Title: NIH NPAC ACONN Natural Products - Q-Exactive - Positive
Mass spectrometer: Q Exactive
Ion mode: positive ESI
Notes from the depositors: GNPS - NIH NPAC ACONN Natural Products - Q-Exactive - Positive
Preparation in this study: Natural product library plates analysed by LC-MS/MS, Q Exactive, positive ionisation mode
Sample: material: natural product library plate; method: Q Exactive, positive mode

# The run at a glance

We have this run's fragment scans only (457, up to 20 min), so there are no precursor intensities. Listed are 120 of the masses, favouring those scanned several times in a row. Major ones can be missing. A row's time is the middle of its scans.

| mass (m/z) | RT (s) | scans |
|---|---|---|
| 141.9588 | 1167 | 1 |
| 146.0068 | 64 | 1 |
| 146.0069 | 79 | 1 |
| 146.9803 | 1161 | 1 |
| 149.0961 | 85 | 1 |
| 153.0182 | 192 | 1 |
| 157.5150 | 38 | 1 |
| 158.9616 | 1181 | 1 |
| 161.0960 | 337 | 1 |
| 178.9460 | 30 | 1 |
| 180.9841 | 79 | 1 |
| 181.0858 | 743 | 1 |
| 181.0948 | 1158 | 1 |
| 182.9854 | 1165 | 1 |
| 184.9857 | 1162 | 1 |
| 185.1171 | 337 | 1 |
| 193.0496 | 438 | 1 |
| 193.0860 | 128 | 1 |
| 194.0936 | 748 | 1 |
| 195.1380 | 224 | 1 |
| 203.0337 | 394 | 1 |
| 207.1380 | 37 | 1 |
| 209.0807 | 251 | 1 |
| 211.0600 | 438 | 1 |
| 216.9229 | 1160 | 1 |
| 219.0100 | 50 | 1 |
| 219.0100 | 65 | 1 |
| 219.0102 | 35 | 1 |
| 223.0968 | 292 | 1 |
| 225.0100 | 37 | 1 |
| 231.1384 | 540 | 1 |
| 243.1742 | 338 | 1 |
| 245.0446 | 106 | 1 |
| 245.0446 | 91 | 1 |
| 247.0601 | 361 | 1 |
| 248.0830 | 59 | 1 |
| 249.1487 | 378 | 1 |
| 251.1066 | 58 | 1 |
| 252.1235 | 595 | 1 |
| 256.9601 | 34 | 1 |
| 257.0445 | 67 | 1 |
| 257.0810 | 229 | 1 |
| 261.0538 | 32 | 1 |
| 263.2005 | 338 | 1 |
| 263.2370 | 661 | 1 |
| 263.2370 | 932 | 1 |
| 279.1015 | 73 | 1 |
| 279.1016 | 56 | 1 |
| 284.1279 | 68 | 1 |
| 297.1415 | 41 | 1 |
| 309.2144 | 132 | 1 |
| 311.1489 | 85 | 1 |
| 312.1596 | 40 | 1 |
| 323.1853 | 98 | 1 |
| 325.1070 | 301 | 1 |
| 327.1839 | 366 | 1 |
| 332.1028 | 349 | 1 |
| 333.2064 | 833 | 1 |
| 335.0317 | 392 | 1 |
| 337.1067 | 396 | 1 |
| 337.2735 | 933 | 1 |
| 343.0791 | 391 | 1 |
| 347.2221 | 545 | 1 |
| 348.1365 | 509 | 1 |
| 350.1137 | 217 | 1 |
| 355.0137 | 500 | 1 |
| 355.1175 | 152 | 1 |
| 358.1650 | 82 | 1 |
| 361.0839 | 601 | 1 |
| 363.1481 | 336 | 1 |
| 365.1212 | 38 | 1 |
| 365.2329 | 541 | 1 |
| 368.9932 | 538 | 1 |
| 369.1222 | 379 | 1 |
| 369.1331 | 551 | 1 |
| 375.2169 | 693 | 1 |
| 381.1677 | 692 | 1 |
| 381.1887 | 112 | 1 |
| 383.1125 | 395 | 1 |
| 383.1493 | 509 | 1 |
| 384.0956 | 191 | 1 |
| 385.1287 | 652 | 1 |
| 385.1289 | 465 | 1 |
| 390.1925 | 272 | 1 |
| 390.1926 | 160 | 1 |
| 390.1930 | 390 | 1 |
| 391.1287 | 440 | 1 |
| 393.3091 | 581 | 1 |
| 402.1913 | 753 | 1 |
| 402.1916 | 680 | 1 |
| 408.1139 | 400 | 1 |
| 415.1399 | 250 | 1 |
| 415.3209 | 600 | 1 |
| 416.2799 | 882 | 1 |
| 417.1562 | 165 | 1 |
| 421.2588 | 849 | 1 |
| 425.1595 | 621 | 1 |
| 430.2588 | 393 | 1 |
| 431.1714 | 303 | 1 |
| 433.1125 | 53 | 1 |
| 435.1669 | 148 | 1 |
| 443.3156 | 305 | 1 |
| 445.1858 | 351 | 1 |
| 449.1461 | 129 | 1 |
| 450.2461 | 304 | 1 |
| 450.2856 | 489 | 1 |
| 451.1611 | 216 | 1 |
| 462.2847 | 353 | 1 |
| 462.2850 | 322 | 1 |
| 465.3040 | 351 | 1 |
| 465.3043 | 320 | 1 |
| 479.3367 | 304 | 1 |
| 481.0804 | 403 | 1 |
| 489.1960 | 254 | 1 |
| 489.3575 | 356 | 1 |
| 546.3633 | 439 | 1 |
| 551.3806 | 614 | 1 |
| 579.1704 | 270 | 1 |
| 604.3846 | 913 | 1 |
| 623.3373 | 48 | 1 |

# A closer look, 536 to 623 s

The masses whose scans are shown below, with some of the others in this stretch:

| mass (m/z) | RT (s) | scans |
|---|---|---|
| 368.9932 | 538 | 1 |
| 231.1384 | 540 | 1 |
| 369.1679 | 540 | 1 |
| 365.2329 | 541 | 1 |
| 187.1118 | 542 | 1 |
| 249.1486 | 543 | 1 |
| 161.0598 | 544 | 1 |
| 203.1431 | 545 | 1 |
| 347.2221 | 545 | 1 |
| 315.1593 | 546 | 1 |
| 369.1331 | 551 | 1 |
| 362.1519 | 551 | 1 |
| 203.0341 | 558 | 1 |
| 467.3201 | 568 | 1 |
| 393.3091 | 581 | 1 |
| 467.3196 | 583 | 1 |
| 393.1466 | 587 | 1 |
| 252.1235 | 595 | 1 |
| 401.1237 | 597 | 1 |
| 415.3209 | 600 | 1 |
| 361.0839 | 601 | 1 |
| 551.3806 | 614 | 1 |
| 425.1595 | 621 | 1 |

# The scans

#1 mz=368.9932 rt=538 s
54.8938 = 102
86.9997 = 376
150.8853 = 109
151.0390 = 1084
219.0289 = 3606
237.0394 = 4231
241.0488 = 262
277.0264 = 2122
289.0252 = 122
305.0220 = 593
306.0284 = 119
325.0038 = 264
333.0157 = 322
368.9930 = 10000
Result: Ion C16H11Cl2O6+, likely [M+H]+ of C16H10Cl2O6; structure open.
Peak assignments:
  368.9930 = precursor
  333.0157 = C16H10ClO6+ loss of HCl
  325.0038 = C15H11Cl2O4+ loss of CO2
  305.0220 = C15H10ClO5+ loss of CHClO
  277.0264 = C14H10ClO4+ loss of C2HClO2
  241.0488 = C14H9O4+
  237.0394 = C11H9O6+
  219.0289 = C11H7O5+
  151.0390 = C8H7O3+
  86.9997 = C4H4Cl+

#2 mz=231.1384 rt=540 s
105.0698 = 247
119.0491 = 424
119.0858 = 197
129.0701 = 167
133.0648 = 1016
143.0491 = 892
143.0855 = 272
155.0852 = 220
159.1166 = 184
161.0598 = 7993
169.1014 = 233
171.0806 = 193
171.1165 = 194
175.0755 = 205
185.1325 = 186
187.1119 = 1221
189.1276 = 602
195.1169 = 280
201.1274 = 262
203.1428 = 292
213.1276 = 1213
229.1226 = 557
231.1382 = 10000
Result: The ion is C15H19O2+.
Peak assignments:
  231.1382 = precursor
  213.1276 = C15H17O+ loss of H2O
  189.1276 = C13H17O+ loss of C2H2O
  187.1119 = C13H15O+ loss of C2H4O
  161.0598 = C10H9O2+ loss of C5H10
  143.0491 = C10H7O+ loss of C5H12O
  133.0648 = C9H9O+ loss of C6H10O
  119.0491 = C8H7O+

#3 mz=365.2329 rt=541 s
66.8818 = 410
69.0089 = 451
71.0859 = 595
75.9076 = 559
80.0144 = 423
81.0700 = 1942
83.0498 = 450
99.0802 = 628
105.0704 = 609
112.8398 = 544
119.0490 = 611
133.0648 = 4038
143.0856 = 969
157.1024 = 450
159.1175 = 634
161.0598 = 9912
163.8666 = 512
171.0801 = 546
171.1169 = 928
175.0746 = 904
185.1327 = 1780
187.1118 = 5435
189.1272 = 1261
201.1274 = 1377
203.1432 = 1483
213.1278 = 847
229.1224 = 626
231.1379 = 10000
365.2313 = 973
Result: The ion is C21H33O5+. Class: Naphthofurans.
Peak assignments:
  365.2313 = precursor
  231.1379 = C15H19O2+
  203.1432 = C14H19O+
  201.1274 = C14H17O+
  189.1272 = C13H17O+
  187.1118 = C13H15O+
  185.1327 = C14H17+
  175.0746 = C11H11O2+
  171.1169 = C13H15+
  171.0801 = C12H11O+
  161.0598 = C10H9O2+
  159.1175 = C12H15+
  143.0856 = C11H11+
  133.0648 = C9H9O+
  119.0490 = C8H7O+
  105.0704 = C8H9+
  99.0802 = C6H11O+
  83.0498 = C5H7O+
  81.0700 = C6H9+
  71.0859 = C5H11+

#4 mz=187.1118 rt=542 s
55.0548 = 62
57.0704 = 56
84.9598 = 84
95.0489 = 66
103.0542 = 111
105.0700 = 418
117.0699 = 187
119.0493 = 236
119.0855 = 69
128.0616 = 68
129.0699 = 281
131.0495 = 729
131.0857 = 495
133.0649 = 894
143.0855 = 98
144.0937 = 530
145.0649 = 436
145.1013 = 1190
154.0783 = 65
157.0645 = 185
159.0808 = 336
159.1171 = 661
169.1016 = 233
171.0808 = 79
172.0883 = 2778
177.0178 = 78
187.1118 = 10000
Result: The ion is C13H15O+.
Peak assignments:
  187.1118 = precursor
  172.0883 = C12H12O+•
  169.1016 = C13H13+ loss of H2O
  159.1171 = C12H15+ loss of CO
  159.0808 = C11H11O+ loss of C2H4
  157.0645 = C11H9O+ loss of C2H6
  145.1013 = C11H13+ loss of C2H2O
  145.0649 = C10H9O+ loss of C3H6
  144.0937 = C11H12+•
  133.0649 = C9H9O+ loss of C4H6
  131.0857 = C10H11+ loss of C3H4O
  131.0495 = C9H7O+ loss of C4H8
  129.0699 = C10H9+ loss of C3H6O
  119.0493 = C8H7O+ loss of C5H8
  117.0699 = C9H9+ loss of C4H6O
  105.0700 = C8H9+ loss of C5H6O

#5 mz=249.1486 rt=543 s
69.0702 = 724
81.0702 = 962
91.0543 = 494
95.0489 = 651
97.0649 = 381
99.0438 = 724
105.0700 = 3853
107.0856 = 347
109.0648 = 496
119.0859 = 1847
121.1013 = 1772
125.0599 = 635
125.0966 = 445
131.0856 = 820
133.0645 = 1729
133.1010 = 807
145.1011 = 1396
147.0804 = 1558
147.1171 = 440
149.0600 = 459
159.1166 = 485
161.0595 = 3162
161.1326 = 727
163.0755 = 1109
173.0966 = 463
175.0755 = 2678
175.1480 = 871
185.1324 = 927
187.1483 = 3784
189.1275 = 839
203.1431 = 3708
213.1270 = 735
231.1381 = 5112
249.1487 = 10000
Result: The ion is C15H21O3+.
Peak assignments:
  249.1487 = precursor
  231.1381 = C15H19O2+ loss of H2O
  213.1270 = C15H17O+ loss of 2 H2O
  203.1431 = C14H19O+ loss of CH2O2
  189.1275 = C13H17O+ loss of C2H4O2
  187.1483 = C14H19+ loss of CH2O3
  185.1324 = C14H17+ loss of CH2O2 + H2O
  175.1480 = C13H19+ loss of C2H2O3
  175.0755 = C11H11O2+ loss of C4H10O
  173.0966 = C12H13O+ loss of C3H8O2
  163.0755 = C10H11O2+ loss of C5H10O
  161.1326 = C12H17+ loss of C3H4O3
  161.0595 = C10H9O2+ loss of C5H12O
  159.1166 = C12H15+ loss of C3H6O3
  149.0600 = C9H9O2+
  147.1171 = C11H15+
  147.0804 = C10H11O+
  145.1011 = C11H13+
  133.1010 = C10H13+
  133.0645 = C9H9O+
  131.0856 = C10H11+
  125.0966 = C8H13O+
  125.0599 = C7H9O2+
  121.1013 = C9H13+
  119.0859 = C9H11+
  109.0648 = C7H9O+
  107.0856 = C8H11+
  105.0700 = C8H9+
  99.0438 = C5H7O2+
  97.0649 = C6H9O+
  95.0489 = C6H7O+
  91.0543 = C7H7+
  81.0702 = C6H9+
  69.0702 = C5H9+

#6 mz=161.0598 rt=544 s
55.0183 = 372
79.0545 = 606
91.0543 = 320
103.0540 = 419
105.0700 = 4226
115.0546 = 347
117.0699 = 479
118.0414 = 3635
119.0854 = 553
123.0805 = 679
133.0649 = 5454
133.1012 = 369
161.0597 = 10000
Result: The ion is C10H9O2+.
Peak assignments:
  161.0597 = precursor
  133.0649 = C9H9O+ loss of CO
  118.0414 = C8H6O+•
  117.0699 = C9H9+ loss of CO2
  115.0546 = C9H7+ loss of CH2O2
  105.0700 = C8H9+ loss of C2O2
  103.0540 = C8H7+ loss of C2H2O2
  91.0543 = C7H7+ loss of C3H2O2
  79.0545 = C6H7+ loss of C4H2O2
  55.0183 = C3H3O+

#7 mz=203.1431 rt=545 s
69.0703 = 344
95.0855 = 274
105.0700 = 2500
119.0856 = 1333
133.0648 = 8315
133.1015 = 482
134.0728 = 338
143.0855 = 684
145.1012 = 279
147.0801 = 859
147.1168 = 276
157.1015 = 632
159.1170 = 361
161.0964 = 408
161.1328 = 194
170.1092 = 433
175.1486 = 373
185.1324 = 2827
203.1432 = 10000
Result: Level 3: related to the [M+H]+ ion of Cashmeran, CC1C(C)(C)C2=C(C(=O)CCC2)C1(C)C, with -H4 (-4.0313 Da). Formula C14H18O, [M+H]+. Likely change: four fewer hydrogens (two more double bonds or rings). Treat the relationship as a lead only.
Peak assignments:
  203.1432 = precursor
  185.1324 = C14H17+ loss of H2O
  161.1328 = C12H17+ loss of C2H2O
  161.0964 = C11H13O+ loss of C3H6
  157.1015 = C12H13+ loss of C2H6O
  147.1168 = C11H15+ loss of C3H4O
  147.0801 = C10H11O+ loss of C4H8
  145.1012 = C11H13+ loss of C3H6O
  143.0855 = C11H11+ loss of C3H8O
  133.1015 = C10H13+ loss of C4H6O
  133.0648 = C9H9O+ loss of C5H10
  119.0856 = C9H11+ loss of C5H8O
  105.0700 = C8H9+ loss of C6H10O
  95.0855 = C7H11+

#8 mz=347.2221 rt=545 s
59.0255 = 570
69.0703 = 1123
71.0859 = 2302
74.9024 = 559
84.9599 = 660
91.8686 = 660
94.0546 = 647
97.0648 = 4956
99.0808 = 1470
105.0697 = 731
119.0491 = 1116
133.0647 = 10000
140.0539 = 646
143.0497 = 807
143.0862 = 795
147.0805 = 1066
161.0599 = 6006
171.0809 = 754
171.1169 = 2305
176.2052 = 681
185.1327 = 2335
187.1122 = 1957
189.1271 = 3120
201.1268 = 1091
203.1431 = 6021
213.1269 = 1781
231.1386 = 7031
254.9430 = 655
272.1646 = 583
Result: The ion is C21H31O4+.
Peak assignments:
  231.1386 = C15H19O2+
  213.1269 = C15H17O+
  203.1431 = C14H19O+
  201.1268 = C14H17O+
  189.1271 = C13H17O+
  187.1122 = C13H15O+
  185.1327 = C14H17+
  171.1169 = C13H15+
  171.0809 = C12H11O+
  161.0599 = C10H9O2+
  147.0805 = C10H11O+
  143.0862 = C11H11+
  143.0497 = C10H7O+
  133.0647 = C9H9O+
  119.0491 = C8H7O+
  105.0697 = C8H9+
  99.0808 = C6H11O+
  97.0648 = C6H9O+
  71.0859 = C5H11+
  69.0703 = C5H9+

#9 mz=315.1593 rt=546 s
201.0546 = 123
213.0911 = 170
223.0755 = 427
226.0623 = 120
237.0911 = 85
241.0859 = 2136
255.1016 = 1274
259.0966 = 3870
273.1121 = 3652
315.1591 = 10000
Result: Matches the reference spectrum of 6-(1,1-dimethylallyl)-2-(1-hydroxy-1-methylethyl)-2,3-dihydro-7h-furo[3,2-g]chromen-7-one. Formula C19H22O4, ion [M+H]+, structure C=CC(C)(C)c1cc2cc3c(cc2oc1=O)OC(C(C)(C)O)C3.
Peak assignments:
  315.1591 = precursor
  273.1121 = C16H17O4+ loss of C3H6
  259.0966 = C15H15O4+ loss of C4H8
  255.1016 = C16H15O3+ (piece *C1Cc2cc3cc(C(C)(C)C=C)c(=O)oc3cc2O1)
  241.0859 = C15H13O3+ loss of C4H10O
  213.0911 = C14H13O2+
  201.0546 = C12H9O3+

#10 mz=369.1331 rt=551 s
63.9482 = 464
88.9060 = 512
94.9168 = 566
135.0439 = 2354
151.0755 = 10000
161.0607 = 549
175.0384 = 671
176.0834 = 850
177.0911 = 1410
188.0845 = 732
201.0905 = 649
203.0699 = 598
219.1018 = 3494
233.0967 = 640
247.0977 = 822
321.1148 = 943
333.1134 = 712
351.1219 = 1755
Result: The ion is C21H21O6+.
Peak assignments:
  351.1219 = C21H19O5+ loss of H2O
  233.0967 = C17H13O+
  219.1018 = C13H15O3+
  203.0699 = C12H11O3+
  201.0905 = C13H13O2+
  177.0911 = C11H13O2+
  175.0384 = C10H7O3+
  151.0755 = C9H11O2+
  135.0439 = C8H7O2+

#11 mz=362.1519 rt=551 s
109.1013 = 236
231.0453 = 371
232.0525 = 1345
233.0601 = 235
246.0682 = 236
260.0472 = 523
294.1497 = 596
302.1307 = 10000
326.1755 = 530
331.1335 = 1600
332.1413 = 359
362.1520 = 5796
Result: Best ion formula, uncertain: C20H25ClNO3+.
Peak assignments:
  362.1520 = precursor
  331.1335 = C19H22ClNO2+•
  326.1755 = C20H24NO3+ loss of HCl
  302.1307 = C18H21ClNO+ loss of C2H4O2
  294.1497 = C19H20NO2+
  260.0472 = C14H11ClNO2+
  232.0525 = C13H11ClNO+

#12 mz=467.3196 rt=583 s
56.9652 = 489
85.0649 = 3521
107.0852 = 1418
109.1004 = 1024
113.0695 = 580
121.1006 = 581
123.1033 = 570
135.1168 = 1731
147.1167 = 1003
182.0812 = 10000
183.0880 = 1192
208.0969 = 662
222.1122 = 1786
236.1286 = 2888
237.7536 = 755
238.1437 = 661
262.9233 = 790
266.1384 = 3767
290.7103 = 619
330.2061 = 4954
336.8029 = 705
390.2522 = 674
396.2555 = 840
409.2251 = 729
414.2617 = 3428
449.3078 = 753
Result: Small ions: 147.1167 C11H15+, 135.1168 C10H15+, 121.1006 C9H13+, 107.0852 C8H11+, 85.0649 C5H9O+.

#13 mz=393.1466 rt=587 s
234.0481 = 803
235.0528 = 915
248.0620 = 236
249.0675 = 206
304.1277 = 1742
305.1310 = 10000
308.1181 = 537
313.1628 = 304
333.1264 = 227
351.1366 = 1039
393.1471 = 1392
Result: Ion C21H26ClO5+, likely [M+H]+ of C21H25ClO5; structure open.
Peak assignments:
  393.1471 = precursor
  351.1366 = C19H24ClO4+ loss of C2H2O
  305.1310 = C18H22ClO2+ loss of C3H4O3
  235.0528 = C13H12ClO2+
Ranked candidates for C21H25ClO5 [M+H]+:
  25% CCC(C)C=C(C)C=CC1=CC2=C(Cl)C(=O)C(C)(OC(C)=O)C(=O)C2CO1
  75% none of these

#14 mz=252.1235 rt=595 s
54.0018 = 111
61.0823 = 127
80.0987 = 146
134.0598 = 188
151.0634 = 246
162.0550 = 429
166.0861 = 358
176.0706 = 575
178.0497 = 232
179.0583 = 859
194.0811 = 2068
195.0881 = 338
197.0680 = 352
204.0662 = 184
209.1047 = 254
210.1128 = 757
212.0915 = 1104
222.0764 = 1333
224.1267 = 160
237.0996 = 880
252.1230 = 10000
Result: Ion C13H18NO4+, likely [M+H]+ of C13H17NO4; structure open.
Peak assignments:
  252.1230 = precursor
  237.0996 = C12H15NO4+•
  222.0764 = C11H12NO4+ loss of C2H6
  212.0915 = C10H14NO4+ loss of C3H4
  210.1128 = C11H16NO3+ loss of C2H2O
  209.1047 = C11H15NO3+•
  204.0662 = C11H10NO3+
  197.0680 = C9H11NO4+•
  195.0881 = C10H13NO3+•
  194.0811 = C10H12NO3+ loss of C3H6O
  179.0583 = C9H9NO3+•
  178.0497 = C9H8NO3+ loss of C4H10O
  176.0706 = C10H10NO2+ loss of C3H8O2
  166.0861 = C9H12NO2+ loss of C4H6O2
  162.0550 = C9H8NO2+ loss of C4H10O2
  151.0634 = C8H9NO2+•
  134.0598 = C8H8NO+

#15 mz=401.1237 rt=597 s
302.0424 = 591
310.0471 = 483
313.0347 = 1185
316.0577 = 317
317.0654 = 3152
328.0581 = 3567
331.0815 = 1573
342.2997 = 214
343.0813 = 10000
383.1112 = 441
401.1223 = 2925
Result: Ion C21H21O8+, likely [M+H]+ of C21H20O8; structure open. Class: Benzopyrans.
Peak assignments:
  401.1223 = precursor
  383.1112 = C21H19O7+ loss of H2O
  343.0813 = C18H15O7+ loss of C3H6O
  331.0815 = C17H15O7+ loss of C4H6O
  328.0581 = C17H12O7+•
  317.0654 = C16H13O7+ loss of C5H8O
  313.0347 = C16H9O7+ loss of C5H12O
Ranked candidates for C21H20O8 [M+H]+:
  27% COc1c2c(c(O)c3c(=O)c4c(OC)c(O)ccc4oc13)C1CCCC(C)(O2)O1
  4% COc1ccc(O)c2c(=O)c3c(O)c4c(c(OC)c3oc12)OC1(C)CCCC4O1 (in silico)
  69% none of these

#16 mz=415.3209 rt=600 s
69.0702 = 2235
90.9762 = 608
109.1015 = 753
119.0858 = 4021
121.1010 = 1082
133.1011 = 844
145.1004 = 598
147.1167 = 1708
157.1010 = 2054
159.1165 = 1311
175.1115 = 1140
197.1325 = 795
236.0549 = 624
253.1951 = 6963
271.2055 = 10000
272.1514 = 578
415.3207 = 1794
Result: diosgenin, C27H42O3, [M+H]+, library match (level 2). SMILES CC1CCC2(OC1)OC1CC3C4CC=C5CC(O)CCC5(C)C4CCC3(C)C1C2C.
Peak assignments:
  415.3207 = precursor
  271.2055 = C19H27O+
  253.1951 = C19H25+
  197.1325 = C15H17+
  175.1115 = C12H15O+
  159.1165 = C12H15+
  157.1010 = C12H13+
  147.1167 = C11H15+
  145.1004 = C11H13+
  133.1011 = C10H13+
  121.1010 = C9H13+
  109.1015 = C8H13+
  69.0702 = C5H9+

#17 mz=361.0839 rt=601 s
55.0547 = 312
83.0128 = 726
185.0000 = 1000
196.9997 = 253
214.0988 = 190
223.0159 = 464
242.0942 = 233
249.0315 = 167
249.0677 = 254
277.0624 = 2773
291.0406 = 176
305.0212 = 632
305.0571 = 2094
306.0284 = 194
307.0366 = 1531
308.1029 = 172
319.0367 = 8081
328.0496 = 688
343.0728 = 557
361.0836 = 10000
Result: C19H17ClO5, [M+H]+: 2-Chlorounguinol or an isomer (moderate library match). CC=C(C)c1cc(O)c(C)c2c1Oc1cc(O)c(Cl)c(C)c1C(=O)O2. (Phenylpropanoids and polyketides > Depsides and depsidones).
Peak assignments:
  361.0836 = precursor
  343.0728 = C19H16ClO4+ loss of H2O
  319.0367 = C16H12ClO5+ loss of C3H6
  307.0366 = C15H12ClO5+ loss of C4H6
  305.0571 = C16H14ClO4+ loss of C3H4O
  305.0212 = C15H10ClO5+ loss of C4H8
  277.0624 = C15H14ClO3+ loss of C4H4O2
  249.0677 = C14H14ClO2+
  249.0315 = C13H10ClO3+
  223.0159 = C11H8ClO3+
  185.0000 = C8H6ClO3+
  83.0128 = C4H3O2+

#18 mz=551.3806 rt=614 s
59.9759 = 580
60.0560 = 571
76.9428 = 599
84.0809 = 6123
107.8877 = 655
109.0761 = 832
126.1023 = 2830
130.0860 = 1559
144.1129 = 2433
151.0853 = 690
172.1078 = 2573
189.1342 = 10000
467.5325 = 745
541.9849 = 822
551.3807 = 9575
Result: Ranked ion formulas (unconfirmed): C29H51N4O6+ 0.33. Small ions: 172.1078 C7H14N3O2+, 144.1129 C6H14N3O+, 130.0860 C6H12NO2+, 126.1023 C6H12N3+, 109.0761 C6H9N2+, 84.0809 C5H10N+.

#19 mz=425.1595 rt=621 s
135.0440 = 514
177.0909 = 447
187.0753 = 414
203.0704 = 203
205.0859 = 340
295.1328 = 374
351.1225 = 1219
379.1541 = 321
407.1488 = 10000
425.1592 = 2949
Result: The ion is C24H25O7+.
Peak assignments:
  425.1592 = precursor
  407.1488 = C24H23O6+ loss of H2O
  351.1225 = C21H19O5+ loss of C3H6O2
  187.0753 = C12H11O2+
  177.0909 = C11H13O2+
  135.0440 = C8H7O2+

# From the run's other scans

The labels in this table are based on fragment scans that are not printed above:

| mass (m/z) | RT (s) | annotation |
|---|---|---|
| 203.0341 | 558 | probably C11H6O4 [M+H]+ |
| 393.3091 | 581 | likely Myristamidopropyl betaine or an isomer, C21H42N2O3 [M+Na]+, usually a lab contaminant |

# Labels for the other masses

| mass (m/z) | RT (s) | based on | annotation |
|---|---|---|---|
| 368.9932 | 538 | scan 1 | probably C16H10Cl2O6 [M+H]+ |
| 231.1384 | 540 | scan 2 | C15H19O2+ |
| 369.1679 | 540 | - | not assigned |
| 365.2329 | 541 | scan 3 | C21H33O5+ |
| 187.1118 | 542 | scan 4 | C13H15O+ |
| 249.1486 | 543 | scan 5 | C15H21O3+ |
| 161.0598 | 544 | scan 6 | C10H9O2+ |
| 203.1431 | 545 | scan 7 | probably C14H18O [M+H]+ |
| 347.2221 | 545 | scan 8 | C21H31O4+ |
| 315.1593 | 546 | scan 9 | putatively 6-(1,1-dimethylallyl)-2-(1-hydroxy-1-methylethyl)-2,3-dihydro-7h-furo[3,2-g]chromen-7-one, C19H22O4 [M+H]+ |
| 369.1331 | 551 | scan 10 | C21H21O6+ |
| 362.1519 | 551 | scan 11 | tentatively C20H25ClNO3+ |
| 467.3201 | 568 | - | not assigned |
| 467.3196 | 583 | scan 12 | not assigned |
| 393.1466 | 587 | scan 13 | probably C21H25ClO5 [M+H]+ |
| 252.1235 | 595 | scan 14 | probably C13H17NO4 [M+H]+ |
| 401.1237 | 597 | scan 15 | probably C21H20O8 [M+H]+ |
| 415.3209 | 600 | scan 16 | putatively diosgenin, C27H42O3 [M+H]+ |
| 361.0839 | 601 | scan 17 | tentatively 2-Chlorounguinol or an isomer, C19H17ClO5 [M+H]+ |
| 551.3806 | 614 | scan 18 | not assigned |
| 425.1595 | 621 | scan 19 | C24H25O7+ |